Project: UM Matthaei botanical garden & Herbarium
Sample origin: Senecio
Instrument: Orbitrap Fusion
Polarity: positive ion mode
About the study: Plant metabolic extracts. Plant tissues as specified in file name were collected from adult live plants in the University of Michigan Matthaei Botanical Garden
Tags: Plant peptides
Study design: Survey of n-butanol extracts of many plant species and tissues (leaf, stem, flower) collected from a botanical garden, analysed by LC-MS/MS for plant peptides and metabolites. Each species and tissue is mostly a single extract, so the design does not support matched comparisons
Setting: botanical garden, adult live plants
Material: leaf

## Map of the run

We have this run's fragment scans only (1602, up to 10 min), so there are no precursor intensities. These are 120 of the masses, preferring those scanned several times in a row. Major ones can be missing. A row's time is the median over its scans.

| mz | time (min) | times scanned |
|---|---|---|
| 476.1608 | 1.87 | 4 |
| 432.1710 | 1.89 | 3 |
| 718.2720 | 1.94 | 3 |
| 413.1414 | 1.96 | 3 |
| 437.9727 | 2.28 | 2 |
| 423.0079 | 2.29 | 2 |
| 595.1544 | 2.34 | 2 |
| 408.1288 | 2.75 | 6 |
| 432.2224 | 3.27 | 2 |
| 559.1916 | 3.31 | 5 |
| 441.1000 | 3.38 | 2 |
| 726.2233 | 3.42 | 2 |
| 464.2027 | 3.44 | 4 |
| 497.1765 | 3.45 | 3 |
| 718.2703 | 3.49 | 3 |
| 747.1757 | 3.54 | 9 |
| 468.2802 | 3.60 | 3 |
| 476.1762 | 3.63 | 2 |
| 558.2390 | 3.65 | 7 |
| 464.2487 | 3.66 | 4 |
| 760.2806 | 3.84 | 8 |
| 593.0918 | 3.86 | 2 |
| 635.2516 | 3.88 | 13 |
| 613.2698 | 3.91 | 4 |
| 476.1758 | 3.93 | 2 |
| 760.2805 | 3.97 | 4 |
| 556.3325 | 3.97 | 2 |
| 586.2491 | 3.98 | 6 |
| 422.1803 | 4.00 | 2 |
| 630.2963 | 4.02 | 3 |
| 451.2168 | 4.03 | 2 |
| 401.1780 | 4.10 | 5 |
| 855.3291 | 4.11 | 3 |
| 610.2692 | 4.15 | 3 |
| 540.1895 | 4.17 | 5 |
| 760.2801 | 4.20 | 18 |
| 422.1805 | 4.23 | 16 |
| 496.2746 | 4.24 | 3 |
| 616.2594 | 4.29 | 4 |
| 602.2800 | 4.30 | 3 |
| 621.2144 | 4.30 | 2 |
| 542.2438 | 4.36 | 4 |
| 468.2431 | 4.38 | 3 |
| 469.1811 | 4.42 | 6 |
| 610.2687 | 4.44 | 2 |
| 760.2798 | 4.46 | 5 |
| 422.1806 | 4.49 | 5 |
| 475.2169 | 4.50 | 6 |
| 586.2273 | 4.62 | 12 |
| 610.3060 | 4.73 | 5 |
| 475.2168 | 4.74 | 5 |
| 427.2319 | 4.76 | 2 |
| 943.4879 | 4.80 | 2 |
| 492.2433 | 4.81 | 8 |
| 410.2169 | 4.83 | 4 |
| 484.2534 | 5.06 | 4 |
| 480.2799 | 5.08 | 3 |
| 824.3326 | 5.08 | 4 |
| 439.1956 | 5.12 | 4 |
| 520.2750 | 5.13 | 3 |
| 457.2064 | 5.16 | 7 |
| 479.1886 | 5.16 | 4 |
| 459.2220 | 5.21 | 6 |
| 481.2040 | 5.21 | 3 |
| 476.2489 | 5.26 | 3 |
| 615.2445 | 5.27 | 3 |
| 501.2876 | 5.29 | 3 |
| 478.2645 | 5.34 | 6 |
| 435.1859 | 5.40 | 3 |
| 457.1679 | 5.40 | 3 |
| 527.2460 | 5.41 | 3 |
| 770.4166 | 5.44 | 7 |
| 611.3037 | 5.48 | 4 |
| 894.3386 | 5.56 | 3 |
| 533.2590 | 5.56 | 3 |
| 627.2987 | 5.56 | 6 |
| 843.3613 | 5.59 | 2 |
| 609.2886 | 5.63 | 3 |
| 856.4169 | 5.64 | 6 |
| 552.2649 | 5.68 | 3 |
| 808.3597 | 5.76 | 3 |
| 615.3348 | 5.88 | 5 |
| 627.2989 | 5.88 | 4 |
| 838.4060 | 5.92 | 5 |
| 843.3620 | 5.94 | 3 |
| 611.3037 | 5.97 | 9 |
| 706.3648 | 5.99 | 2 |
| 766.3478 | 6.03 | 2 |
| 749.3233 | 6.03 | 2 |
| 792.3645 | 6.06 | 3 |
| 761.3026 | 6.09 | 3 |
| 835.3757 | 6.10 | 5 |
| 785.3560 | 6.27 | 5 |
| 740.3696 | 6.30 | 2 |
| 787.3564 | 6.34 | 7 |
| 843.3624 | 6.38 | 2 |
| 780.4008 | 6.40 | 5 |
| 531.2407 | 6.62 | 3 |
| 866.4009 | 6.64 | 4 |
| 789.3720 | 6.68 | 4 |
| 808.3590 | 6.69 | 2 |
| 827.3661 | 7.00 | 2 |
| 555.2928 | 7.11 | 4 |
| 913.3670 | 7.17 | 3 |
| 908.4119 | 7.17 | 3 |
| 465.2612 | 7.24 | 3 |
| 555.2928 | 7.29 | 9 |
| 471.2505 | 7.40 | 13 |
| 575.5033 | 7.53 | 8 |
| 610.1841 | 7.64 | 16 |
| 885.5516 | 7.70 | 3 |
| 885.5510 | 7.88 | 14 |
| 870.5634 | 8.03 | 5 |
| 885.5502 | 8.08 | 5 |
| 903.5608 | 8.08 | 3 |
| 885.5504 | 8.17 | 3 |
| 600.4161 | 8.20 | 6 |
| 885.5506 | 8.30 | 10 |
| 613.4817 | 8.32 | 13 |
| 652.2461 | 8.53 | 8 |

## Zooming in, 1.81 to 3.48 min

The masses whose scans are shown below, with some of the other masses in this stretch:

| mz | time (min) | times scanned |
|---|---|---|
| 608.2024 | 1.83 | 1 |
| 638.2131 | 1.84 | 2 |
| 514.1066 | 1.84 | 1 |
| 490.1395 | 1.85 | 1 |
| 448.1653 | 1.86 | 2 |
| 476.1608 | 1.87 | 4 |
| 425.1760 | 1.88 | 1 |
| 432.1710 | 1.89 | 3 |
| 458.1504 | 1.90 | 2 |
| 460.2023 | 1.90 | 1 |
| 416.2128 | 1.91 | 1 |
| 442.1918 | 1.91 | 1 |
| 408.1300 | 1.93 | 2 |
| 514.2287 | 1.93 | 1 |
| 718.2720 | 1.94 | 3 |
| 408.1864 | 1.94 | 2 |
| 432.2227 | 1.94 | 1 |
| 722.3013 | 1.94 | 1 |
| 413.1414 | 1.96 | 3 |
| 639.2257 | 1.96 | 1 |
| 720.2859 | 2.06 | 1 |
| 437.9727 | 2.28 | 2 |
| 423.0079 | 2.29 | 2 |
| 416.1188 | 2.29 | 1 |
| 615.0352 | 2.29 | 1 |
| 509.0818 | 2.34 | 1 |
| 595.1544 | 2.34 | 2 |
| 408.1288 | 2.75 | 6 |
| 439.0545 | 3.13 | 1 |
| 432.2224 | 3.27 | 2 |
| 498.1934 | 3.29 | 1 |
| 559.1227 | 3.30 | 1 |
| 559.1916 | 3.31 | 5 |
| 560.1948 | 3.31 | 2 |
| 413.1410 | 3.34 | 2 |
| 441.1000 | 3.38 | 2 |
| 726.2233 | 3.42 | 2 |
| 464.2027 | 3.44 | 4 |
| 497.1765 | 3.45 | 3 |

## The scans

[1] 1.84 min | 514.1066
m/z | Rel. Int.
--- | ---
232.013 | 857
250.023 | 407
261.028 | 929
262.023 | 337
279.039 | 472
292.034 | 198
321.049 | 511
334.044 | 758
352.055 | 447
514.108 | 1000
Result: Precursor loses C6H10O5 to 352.055, C6H12O6 to 334.044. Tentative formulas, best first: C14H28NO17S+, score 0.16; C16H25N3O14P+, score 0.14. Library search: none.

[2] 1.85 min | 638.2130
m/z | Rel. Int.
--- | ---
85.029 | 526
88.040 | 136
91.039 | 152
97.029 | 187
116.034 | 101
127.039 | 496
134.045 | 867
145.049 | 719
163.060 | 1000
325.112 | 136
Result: Tentative composition C22H40NO20+.
Peaks:
- m/z 85.029 C4H5O2+
- m/z 91.039 C3H7O3+
- m/z 97.029 C5H5O2+
- m/z 127.039 C6H7O3+
- m/z 145.049 C6H9O4+
- m/z 163.060 C6H11O5+
- m/z 325.112 C12H21O10+

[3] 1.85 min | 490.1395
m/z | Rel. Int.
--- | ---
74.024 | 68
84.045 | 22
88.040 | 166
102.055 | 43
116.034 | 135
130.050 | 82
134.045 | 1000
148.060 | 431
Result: Fragments with one fitting formula: 130.050 C5H8NO3+, 116.034 C4H6NO3+, 88.040 C3H6NO2+, 74.024 C2H4NO2+. No formula scored well. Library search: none.

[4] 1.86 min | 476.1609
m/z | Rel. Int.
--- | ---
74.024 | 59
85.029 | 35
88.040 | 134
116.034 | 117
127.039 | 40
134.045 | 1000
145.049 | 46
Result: Composition C16H30NO15+; not identified further. This ion alone may not settle the call.
Peaks:
- m/z 74.024 C2H4NO2+
- m/z 88.040 C3H6NO2+
- m/z 116.034 C4H6NO3+
- m/z 127.039 C6H7O3+
- m/z 134.045 C4H8NO4+
- m/z 145.049 C6H9O4+

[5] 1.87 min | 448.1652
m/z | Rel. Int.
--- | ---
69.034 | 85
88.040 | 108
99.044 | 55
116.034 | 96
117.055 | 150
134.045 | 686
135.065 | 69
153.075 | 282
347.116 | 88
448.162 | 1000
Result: Fragments with one fitting formula: 117.055 C5H9O3+, 116.034 C4H6NO3+, 99.044 C5H7O2+, 88.040 C3H6NO2+, 69.034 C4H5O+. No formula scored well. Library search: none.

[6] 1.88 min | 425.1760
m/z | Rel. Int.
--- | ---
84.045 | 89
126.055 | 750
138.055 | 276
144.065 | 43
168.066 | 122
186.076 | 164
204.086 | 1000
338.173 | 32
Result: Tentatively NAGOS-2, CC(=O)NC1C(O)OC(CO)C(OC2OC(CO)C(O)C(O)C2NC(C)=O)C1O or a related isomer (C16H28N2O11, [M+H]+).
Candidates for C16H28N2O11 [M+H]+, with the chance of each:
- NAGOS-2, CC(=O)NC1C(O)OC(CO)C(OC2OC(CO)C(O)C(O)C2NC(C)=O)C1O: 0.35
- GlcpNAc-(1->3)-GalpNAc, CC(=O)NC1C(OC2C(O)C(CO)OC(O)C2NC(C)=O)OC(CO)C(O)C1O: 0.20
- CC(=O)NC1C(O)OC(COC2OC(CO)C(O)C(O)C2NC(C)=O)C(O)C1O: 0.05
- alpha-GalpNAc-(1->3)-GalfNAc, CC(=O)NC1C(OC2C(NC(C)=O)C(O)OC2C(O)CO)OC(CO)C(O)C1O: 0.04
- none of these: 0.36
Peaks:
- m/z 84.045 C4H6NO+
- m/z 126.055 C6H8NO2+
- m/z 138.055 C7H8NO2+
- m/z 144.065 C6H10NO3+
- m/z 168.066 C8H10NO3+
- m/z 186.076 C8H12NO4+
- m/z 204.086 C8H14NO5+

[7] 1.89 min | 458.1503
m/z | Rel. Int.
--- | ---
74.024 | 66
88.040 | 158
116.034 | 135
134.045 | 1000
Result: Composition C16H28NO14+; not identified further. Class: Carboxylic acids and derivatives.
Peaks:
- m/z 74.024 C2H4NO2+
- m/z 88.040 C3H6NO2+
- m/z 116.034 C4H6NO3+
- m/z 134.045 C4H8NO4+

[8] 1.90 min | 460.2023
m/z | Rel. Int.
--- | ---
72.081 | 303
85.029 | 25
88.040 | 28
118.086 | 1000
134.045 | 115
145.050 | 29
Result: Composition C17H34NO13+; not identified further. A better scan would help confirm this.

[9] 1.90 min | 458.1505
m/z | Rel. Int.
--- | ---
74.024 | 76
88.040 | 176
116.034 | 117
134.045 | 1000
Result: Composition C16H28NO14+; not identified further. Class: Carboxylic acids and derivatives.
Peaks:
- m/z 74.024 C2H4NO2+
- m/z 88.040 C3H6NO2+
- m/z 116.034 C4H6NO3+
- m/z 134.045 C4H8NO4+

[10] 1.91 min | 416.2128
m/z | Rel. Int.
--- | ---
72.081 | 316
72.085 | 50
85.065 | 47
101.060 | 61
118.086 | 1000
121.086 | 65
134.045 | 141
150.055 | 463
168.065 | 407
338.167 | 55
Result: Fragments with one fitting formula: 121.086 C5H13O3+, 118.086 C5H12NO2+, 101.060 C5H9O2+, 72.081 C4H10N+. No formula scored well. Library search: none.

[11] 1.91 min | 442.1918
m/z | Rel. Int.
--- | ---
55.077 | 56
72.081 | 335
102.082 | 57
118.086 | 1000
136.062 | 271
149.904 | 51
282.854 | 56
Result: Tentative composition C17H32NO12+.
Candidates for C17H31NO12 [M+H]+, with the chance of each:
- CC(=O)NCCCOC1OC(CO)C(OC2OC(CO)C(O)C(O)C2O)C(O)C1O: 0.08
- CC(=O)NCCCOC1OC(COC2OC(CO)C(O)C(O)C2O)C(O)C(O)C1O: 0.07
- CC(C)C(N)C(=O)OCC1OC(O)C(O)C(O)C1OC1OC(CO)C(O)C(O)C1O: 0.05
- CC(C)C(NC1(COC2OC(CO)C(O)C(O)C2O)OC(CO)C(O)C1O)C(=O)O (in silico): 0.03
- none of these: 0.77
Peaks:
- m/z 72.081 C4H10N+
- m/z 118.086 C5H12NO2+
- m/z 136.062 C4H10NO4+

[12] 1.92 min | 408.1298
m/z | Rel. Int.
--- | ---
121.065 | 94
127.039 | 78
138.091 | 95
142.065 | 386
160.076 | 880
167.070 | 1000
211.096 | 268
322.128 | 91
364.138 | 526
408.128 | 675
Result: Ion C19H22NO9+, likely [M+H]+ of C19H21NO9; structure open.
Candidates for C19H21NO9 [M+H]+, with the chance of each:
- O=C(O)CC(=O)OCC1OC(OCc2cnc3ccccc3c2)C(O)C(O)C1O (in silico): 0.06
- O=C(O)CC(=O)OCC1OC(OCc2ccc3cccnc3c2)C(O)C(O)C1O (in silico): 0.04
- none of these: 0.90
Peaks:
- m/z 121.065 C8H9O+
- m/z 127.039 C6H7O3+
- m/z 138.091 C8H12NO+
- m/z 142.065 C10H8N+
- m/z 160.076 C10H10NO+
- m/z 167.070 C9H11O3+
- m/z 211.096 C11H15O4+ (loss of C8H7NO5)
- m/z 322.128 C16H20NO6+ (loss of C3H2O3)
- m/z 364.138 C18H22NO7+ (loss of CO2)
- m/z 408.128 C19H22NO9+ (precursor)

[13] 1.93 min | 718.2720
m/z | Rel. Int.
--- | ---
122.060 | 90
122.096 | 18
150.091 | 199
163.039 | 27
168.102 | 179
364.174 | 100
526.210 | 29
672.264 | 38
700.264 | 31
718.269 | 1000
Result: Precursor loses H2O to 700.264. Tentative formulas, best first: C35H44NO15+, score 0.80. If right, neutral C35H43NO15, [M+H]+. If C35H44NO15+: fragments: 700.264 C35H42NO14+, 672.264 C34H42NO13+, 526.210 C28H32NO9+, 364.174 C19H26NO6+, 168.102 C9H14NO2+, 163.039 C9H7O3+, 150.091 C9H12NO+, 122.096 C8H12N+, 122.060 C7H8NO+. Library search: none.

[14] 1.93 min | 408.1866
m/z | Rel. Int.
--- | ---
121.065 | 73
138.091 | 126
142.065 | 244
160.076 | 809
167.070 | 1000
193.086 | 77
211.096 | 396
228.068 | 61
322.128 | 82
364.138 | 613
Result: Composition C17H30NO10+; not identified further.
Peaks:
- m/z 121.065 C8H9O+
- m/z 160.076 C10H10NO+
- m/z 167.070 C9H11O3+
- m/z 193.086 C11H13O3+
- m/z 211.096 C11H15O4+ (loss of C6H15NO6)
- m/z 322.128 C16H20NO6+
- m/z 364.138 C15H24O10+•

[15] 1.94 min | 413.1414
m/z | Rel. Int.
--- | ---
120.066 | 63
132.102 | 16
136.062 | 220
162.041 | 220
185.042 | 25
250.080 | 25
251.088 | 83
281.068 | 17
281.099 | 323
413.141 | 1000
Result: N6-Threonylcarbamoyladenosine, CC(O)C(NC(=O)Nc1ncnc2c1ncn2C1OC(CO)C(O)C1O)C(=O)O or a close isomer (C15H20N6O8, [M+H]+).
Candidates for C15H20N6O8 [M+H]+, with the chance of each:
- N6-Threonylcarbamoyladenosine, CC(O)C(NC(=O)Nc1ncnc2c1ncn2C1OC(CO)C(O)C1O)C(=O)O: 0.45
- none of these: 0.55
Peaks:
- m/z 120.066 C4H10NO3+
- m/z 132.102 C6H14NO2+
- m/z 136.062 C5H6N5+
- m/z 251.088 C9H11N6O3+ (loss of C6H10O5)
- m/z 281.068 C14H9N4O3+
- m/z 281.099 C10H13N6O4+ (loss of C5H8O4)
- m/z 413.141 C15H21N6O8+ (precursor)

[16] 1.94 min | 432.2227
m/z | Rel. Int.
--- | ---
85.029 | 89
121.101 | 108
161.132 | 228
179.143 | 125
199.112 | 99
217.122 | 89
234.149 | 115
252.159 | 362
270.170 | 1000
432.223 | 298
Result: Tentative composition C20H34NO9+.
Peaks:
- m/z 85.029 C4H5O2+
- m/z 121.101 C9H13+
- m/z 161.132 C12H17+
- m/z 179.143 C12H19O+
- m/z 199.112 C14H15O+
- m/z 217.122 C14H17O2+
- m/z 234.149 C14H20NO2+ (loss of C6H14O7)
- m/z 252.159 C14H22NO3+ (loss of C6H12O6)
- m/z 270.170 C14H24NO4+ (loss of C6H10O5)
- m/z 432.223 C20H34NO9+ (precursor)

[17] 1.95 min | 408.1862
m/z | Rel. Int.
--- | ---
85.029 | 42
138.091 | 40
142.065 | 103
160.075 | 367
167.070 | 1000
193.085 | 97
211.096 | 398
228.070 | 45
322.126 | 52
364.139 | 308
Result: Composition C17H30NO10+; not identified further.
Peaks:
- m/z 85.029 C4H5O2+
- m/z 160.075 C10H10NO+
- m/z 167.070 C9H11O3+
- m/z 193.085 C11H13O3+
- m/z 211.096 C11H15O4+ (loss of C6H15NO6)
- m/z 364.139 C15H24O10+•

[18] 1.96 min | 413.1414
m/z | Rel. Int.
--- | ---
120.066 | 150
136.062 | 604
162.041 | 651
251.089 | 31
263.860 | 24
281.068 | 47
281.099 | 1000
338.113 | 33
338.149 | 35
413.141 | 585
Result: N6-Threonylcarbamoyladenosine, CC(O)C(NC(=O)Nc1ncnc2c1ncn2C1OC(CO)C(O)C1O)C(=O)O or a close isomer (C15H20N6O8, [M+H]+).
Candidates for C15H20N6O8 [M+H]+, with the chance of each:
- N6-Threonylcarbamoyladenosine, CC(O)C(NC(=O)Nc1ncnc2c1ncn2C1OC(CO)C(O)C1O)C(=O)O: 0.45
- none of these: 0.55
Peaks:
- m/z 120.066 C4H10NO3+
- m/z 136.062 C5H6N5+
- m/z 281.068 C14H9N4O3+
- m/z 281.099 C10H13N6O4+ (loss of C5H8O4)
- m/z 413.141 C15H21N6O8+ (precursor)

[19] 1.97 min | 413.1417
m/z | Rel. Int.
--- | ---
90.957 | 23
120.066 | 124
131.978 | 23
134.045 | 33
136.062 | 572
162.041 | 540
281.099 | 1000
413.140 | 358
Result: N6-Threonylcarbamoyladenosine, CC(O)C(NC(=O)Nc1ncnc2c1ncn2C1OC(CO)C(O)C1O)C(=O)O or a close isomer (C15H20N6O8, [M+H]+).
Candidates for C15H20N6O8 [M+H]+, with the chance of each:
- N6-Threonylcarbamoyladenosine, CC(O)C(NC(=O)Nc1ncnc2c1ncn2C1OC(CO)C(O)C1O)C(=O)O: 0.45
- none of these: 0.55
Peaks:
- m/z 120.066 C4H10NO3+
- m/z 136.062 C5H6N5+
- m/z 413.140 C15H21N6O8+ (precursor)

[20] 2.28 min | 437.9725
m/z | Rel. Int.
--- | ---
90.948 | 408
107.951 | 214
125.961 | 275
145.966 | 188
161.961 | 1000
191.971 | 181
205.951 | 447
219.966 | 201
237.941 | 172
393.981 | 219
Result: Reads as inorganic or metal-containing ion.

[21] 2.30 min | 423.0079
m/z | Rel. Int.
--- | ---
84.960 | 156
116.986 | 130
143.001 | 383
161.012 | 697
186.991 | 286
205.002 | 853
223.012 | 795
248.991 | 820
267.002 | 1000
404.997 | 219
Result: Reads as metal adduct ion.

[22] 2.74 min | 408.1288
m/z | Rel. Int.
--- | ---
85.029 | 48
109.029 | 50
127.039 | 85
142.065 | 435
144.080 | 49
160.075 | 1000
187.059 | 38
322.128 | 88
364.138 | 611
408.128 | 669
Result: Composition C19H22NO9+; not identified further.
Peaks:
- m/z 85.029 C4H5O2+
- m/z 109.029 C6H5O2+
- m/z 127.039 C6H7O3+
- m/z 142.065 C10H8N+
- m/z 144.080 C10H10N+
- m/z 160.075 C10H10NO+
- m/z 322.128 C16H20NO6+ (loss of C3H2O3)
- m/z 364.138 C18H22NO7+ (loss of CO2)
- m/z 408.128 C19H22NO9+ (precursor)

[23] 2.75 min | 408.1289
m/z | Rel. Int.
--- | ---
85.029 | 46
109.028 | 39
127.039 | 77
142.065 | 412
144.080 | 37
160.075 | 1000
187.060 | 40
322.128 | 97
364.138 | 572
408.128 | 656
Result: Composition C19H22NO9+; not identified further.
Peaks:
- m/z 85.029 C4H5O2+
- m/z 127.039 C6H7O3+
- m/z 142.065 C10H8N+
- m/z 160.075 C10H10NO+
- m/z 187.060 C8H11O5+
- m/z 322.128 C16H20NO6+ (loss of C3H2O3)
- m/z 364.138 C18H22NO7+ (loss of CO2)
- m/z 408.128 C19H22NO9+ (precursor)

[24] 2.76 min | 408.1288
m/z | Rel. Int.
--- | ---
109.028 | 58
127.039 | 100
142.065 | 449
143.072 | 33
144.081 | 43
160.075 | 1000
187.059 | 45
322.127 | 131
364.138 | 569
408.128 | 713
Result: Composition C19H22NO9+; not identified further.
Peaks:
- m/z 109.028 C6H5O2+
- m/z 127.039 C6H7O3+
- m/z 142.065 C10H8N+
- m/z 144.081 C10H10N+
- m/z 160.075 C10H10NO+
- m/z 187.059 C8H11O5+
- m/z 322.127 C16H20NO6+ (loss of C3H2O3)
- m/z 364.138 C18H22NO7+ (loss of CO2)
- m/z 408.128 C19H22NO9+ (precursor)

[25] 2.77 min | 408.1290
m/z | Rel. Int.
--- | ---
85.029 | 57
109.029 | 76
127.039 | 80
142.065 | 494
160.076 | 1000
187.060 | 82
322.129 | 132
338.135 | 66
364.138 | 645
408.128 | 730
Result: Composition C19H22NO9+; not identified further.
Peaks:
- m/z 85.029 C4H5O2+
- m/z 109.029 C6H5O2+
- m/z 127.039 C6H7O3+
- m/z 142.065 C10H8N+
- m/z 160.076 C10H10NO+
- m/z 187.060 C8H11O5+
- m/z 322.129 C16H20NO6+ (loss of C3H2O3)
- m/z 364.138 C18H22NO7+ (loss of CO2)
- m/z 408.128 C19H22NO9+ (precursor)

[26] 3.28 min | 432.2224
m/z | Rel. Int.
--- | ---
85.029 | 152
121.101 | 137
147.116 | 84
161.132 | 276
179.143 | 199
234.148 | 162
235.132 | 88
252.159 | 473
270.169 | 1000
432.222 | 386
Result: Tentative composition C20H34NO9+.
Peaks:
- m/z 85.029 C4H5O2+
- m/z 121.101 C9H13+
- m/z 147.116 C11H15+
- m/z 161.132 C12H17+
- m/z 179.143 C12H19O+
- m/z 234.148 C14H20NO2+ (loss of C6H14O7)
- m/z 235.132 C14H19O3+ (loss of C6H15NO6)
- m/z 252.159 C14H22NO3+ (loss of C6H12O6)
- m/z 270.169 C14H24NO4+ (loss of C6H10O5)
- m/z 432.222 C20H34NO9+ (precursor)

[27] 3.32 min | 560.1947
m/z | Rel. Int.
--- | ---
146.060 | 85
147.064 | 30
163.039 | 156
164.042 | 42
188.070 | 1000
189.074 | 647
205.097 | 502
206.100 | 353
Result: No formula scored well. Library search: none.

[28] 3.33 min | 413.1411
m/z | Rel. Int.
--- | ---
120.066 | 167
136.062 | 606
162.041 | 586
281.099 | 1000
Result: [M+H]+ of C15H20N6O8. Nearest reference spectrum N6-Threonylcarbamoyladenosine, CC(O)C(NC(=O)Nc1ncnc2c1ncn2C1OC(CO)C(O)C1O)C(=O)O; the fit is partial, so an isomer is as likely.
Peaks:
- m/z 120.066 C4H10NO3+
- m/z 136.062 C5H6N5+

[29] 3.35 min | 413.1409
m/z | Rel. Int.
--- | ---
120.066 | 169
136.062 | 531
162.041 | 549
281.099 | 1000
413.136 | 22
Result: N6-Threonylcarbamoyladenosine, CC(O)C(NC(=O)Nc1ncnc2c1ncn2C1OC(CO)C(O)C1O)C(=O)O or a close isomer (C15H20N6O8, [M+H]+). Class: Purine nucleosides.
Candidates for C15H20N6O8 [M+H]+, with the chance of each:
- N6-Threonylcarbamoyladenosine, CC(O)C(NC(=O)Nc1ncnc2c1ncn2C1OC(CO)C(O)C1O)C(=O)O: 0.38
- none of these: 0.62
Peaks:
- m/z 120.066 C4H10NO3+
- m/z 136.062 C5H6N5+
- m/z 281.099 C10H13N6O4+ (loss of C5H8O4)

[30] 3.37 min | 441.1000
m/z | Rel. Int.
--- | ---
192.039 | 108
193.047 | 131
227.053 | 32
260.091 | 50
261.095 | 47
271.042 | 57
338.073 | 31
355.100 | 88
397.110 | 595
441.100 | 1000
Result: Ion C17H22NaO12+, likely [M+Na]+ of C17H22O12; structure open.
Candidates for C17H22O12 [M+Na]+, with the chance of each:
- COc1cc(O)cc(OC)c1OC1OC(COC(=O)CC(=O)O)C(O)C(O)C1O (in silico): 0.13
- COc1cc(OC2OC(COC(=O)CC(=O)O)C(O)C(O)C2O)cc(OC)c1O (in silico): 0.11
- none of these: 0.76
Peaks:
- m/z 192.039 C8H9NaO4+•
- m/z 193.047 C8H10NaO4+
- m/z 227.053 C8H12NaO6+
- m/z 261.095 C9H18NaO7+ (loss of C8H4O5)
- m/z 271.042 C9H12NaO8+ (loss of C8H10O4)
- m/z 355.100 C14H20NaO9+ (loss of C3H2O3)
- m/z 397.110 C16H22NaO10+ (loss of CO2)
- m/z 441.100 C17H22NaO12+ (precursor)

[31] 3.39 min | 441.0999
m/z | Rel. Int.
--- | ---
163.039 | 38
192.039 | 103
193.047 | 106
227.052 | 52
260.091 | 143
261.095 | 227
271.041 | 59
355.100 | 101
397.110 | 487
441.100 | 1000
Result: Ion C17H22NaO12+, likely [M+Na]+ of C17H22O12; structure open.
Candidates for C17H22O12 [M+Na]+, with the chance of each:
- COc1cc(O)cc(OC)c1OC1OC(COC(=O)CC(=O)O)C(O)C(O)C1O (in silico): 0.13
- COc1cc(OC2OC(COC(=O)CC(=O)O)C(O)C(O)C2O)cc(OC)c1O (in silico): 0.11
- none of these: 0.76
Peaks:
- m/z 163.039 C9H7O3+
- m/z 192.039 C8H9NaO4+•
- m/z 193.047 C8H10NaO4+
- m/z 227.052 C8H12NaO6+
- m/z 260.091 C11H16O7+•
- m/z 261.095 C9H18NaO7+ (loss of C8H4O5)
- m/z 355.100 C14H20NaO9+ (loss of C3H2O3)
- m/z 397.110 C16H22NaO10+ (loss of CO2)
- m/z 441.100 C17H22NaO12+ (precursor)

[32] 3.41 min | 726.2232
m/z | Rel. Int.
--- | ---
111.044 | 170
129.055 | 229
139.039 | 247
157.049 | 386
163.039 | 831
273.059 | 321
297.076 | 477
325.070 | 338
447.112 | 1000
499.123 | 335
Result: Composition C32H40NO18+; not identified further.
Peaks:
- m/z 111.044 C6H7O2+
- m/z 129.055 C6H9O3+
- m/z 139.039 C7H7O3+
- m/z 157.049 C7H9O4+
- m/z 163.039 C9H7O3+
- m/z 297.076 C17H13O5+
- m/z 325.070 C18H13O6+
- m/z 447.112 C18H23O13+
- m/z 499.123 C25H23O11+

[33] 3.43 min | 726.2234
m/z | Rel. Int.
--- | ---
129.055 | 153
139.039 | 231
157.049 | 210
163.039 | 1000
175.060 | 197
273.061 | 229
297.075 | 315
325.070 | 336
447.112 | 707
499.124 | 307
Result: Ion C32H40NO18+, likely [M+NH4]+ of C32H36O18; structure open.
Candidates for C32H36O18 [M+NH4]+, with the chance of each:
- O=C(OC1CC(O)(C(=O)O)CC(O)C1O)C1C(C(=O)OC2CC(O)(C(=O)O)CC(O)C2O)C(c2ccc(O)c(O)c2)C1c1ccc(O)c(O)c1: 0.17
- none of these: 0.83
Peaks:
- m/z 129.055 C6H9O3+
- m/z 139.039 C7H7O3+
- m/z 157.049 C7H9O4+
- m/z 163.039 C9H7O3+
- m/z 175.060 C7H11O5+
- m/z 273.061 C11H13O8+
- m/z 297.075 C17H13O5+
- m/z 325.070 C18H13O6+
- m/z 447.112 C18H23O13+
- m/z 499.124 C25H23O11+

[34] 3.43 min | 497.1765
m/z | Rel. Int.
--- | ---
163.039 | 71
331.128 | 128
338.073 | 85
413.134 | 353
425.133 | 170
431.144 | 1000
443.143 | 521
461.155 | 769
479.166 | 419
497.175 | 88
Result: Precursor loses H2O to 479.166, 2 H2O to 461.155. Tentative formulas, best first: C22H29N2O11+, score 0.71. If right, neutral C22H28N2O11, [M+H]+. If C22H29N2O11+: assigned ions: 479.166 C22H27N2O10+, 461.155 C22H25N2O9+, 431.144 C21H23N2O8+, 425.133 C22H21N2O7+, 413.134 C21H21N2O7+, 338.073 C11H16NO11+, 331.128 C17H19N2O5+, 163.039 C9H7O3+. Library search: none.

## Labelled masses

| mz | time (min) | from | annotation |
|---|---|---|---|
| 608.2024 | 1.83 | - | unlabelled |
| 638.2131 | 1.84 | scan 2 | tentatively C22H40NO20+ |
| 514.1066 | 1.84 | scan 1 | unlabelled |
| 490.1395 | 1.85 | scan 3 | unlabelled |
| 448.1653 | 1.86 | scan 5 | unlabelled |
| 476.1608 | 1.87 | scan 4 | probably C16H30NO15+ |
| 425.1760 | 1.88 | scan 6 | tentatively NAGOS-2 or an isomer, C16H28N2O11 [M+H]+ |
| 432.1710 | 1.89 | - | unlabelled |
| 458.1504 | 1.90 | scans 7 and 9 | C16H28NO14+ |
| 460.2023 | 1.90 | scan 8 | probably C17H34NO13+ |
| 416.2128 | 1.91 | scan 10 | unlabelled |
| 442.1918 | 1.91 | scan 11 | tentatively C17H32NO12+ |
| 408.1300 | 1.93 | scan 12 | probably C19H21NO9 [M+H]+ |
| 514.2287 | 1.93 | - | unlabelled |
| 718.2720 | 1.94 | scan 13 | unlabelled |
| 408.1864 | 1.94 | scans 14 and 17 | C17H30NO10+ |
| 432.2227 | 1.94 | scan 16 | tentatively C20H34NO9+ |
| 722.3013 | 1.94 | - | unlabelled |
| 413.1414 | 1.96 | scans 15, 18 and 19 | N6-Threonylcarbamoyladenosine or an isomer, C15H20N6O8 [M+H]+ |
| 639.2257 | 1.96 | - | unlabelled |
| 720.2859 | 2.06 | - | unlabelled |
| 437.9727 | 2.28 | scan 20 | probably an inorganic or metal-containing ion |
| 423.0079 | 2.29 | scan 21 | probably a metal adduct ion |
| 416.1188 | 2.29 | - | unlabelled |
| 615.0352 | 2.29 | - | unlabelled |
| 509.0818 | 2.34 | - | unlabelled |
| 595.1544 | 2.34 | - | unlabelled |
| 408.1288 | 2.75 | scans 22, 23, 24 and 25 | C19H22NO9+ |
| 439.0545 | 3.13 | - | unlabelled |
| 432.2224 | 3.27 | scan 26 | tentatively C20H34NO9+ |
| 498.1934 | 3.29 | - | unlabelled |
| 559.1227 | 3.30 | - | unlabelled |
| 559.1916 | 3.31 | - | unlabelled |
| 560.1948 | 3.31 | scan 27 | unlabelled |
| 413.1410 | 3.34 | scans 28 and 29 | N6-Threonylcarbamoyladenosine or an isomer, C15H20N6O8 [M+H]+ |
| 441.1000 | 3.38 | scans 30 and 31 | probably C17H22O12 [M+Na]+ |
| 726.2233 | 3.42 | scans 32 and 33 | probably C32H36O18 [M+NH4]+ |
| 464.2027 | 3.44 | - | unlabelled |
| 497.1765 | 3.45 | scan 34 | unlabelled |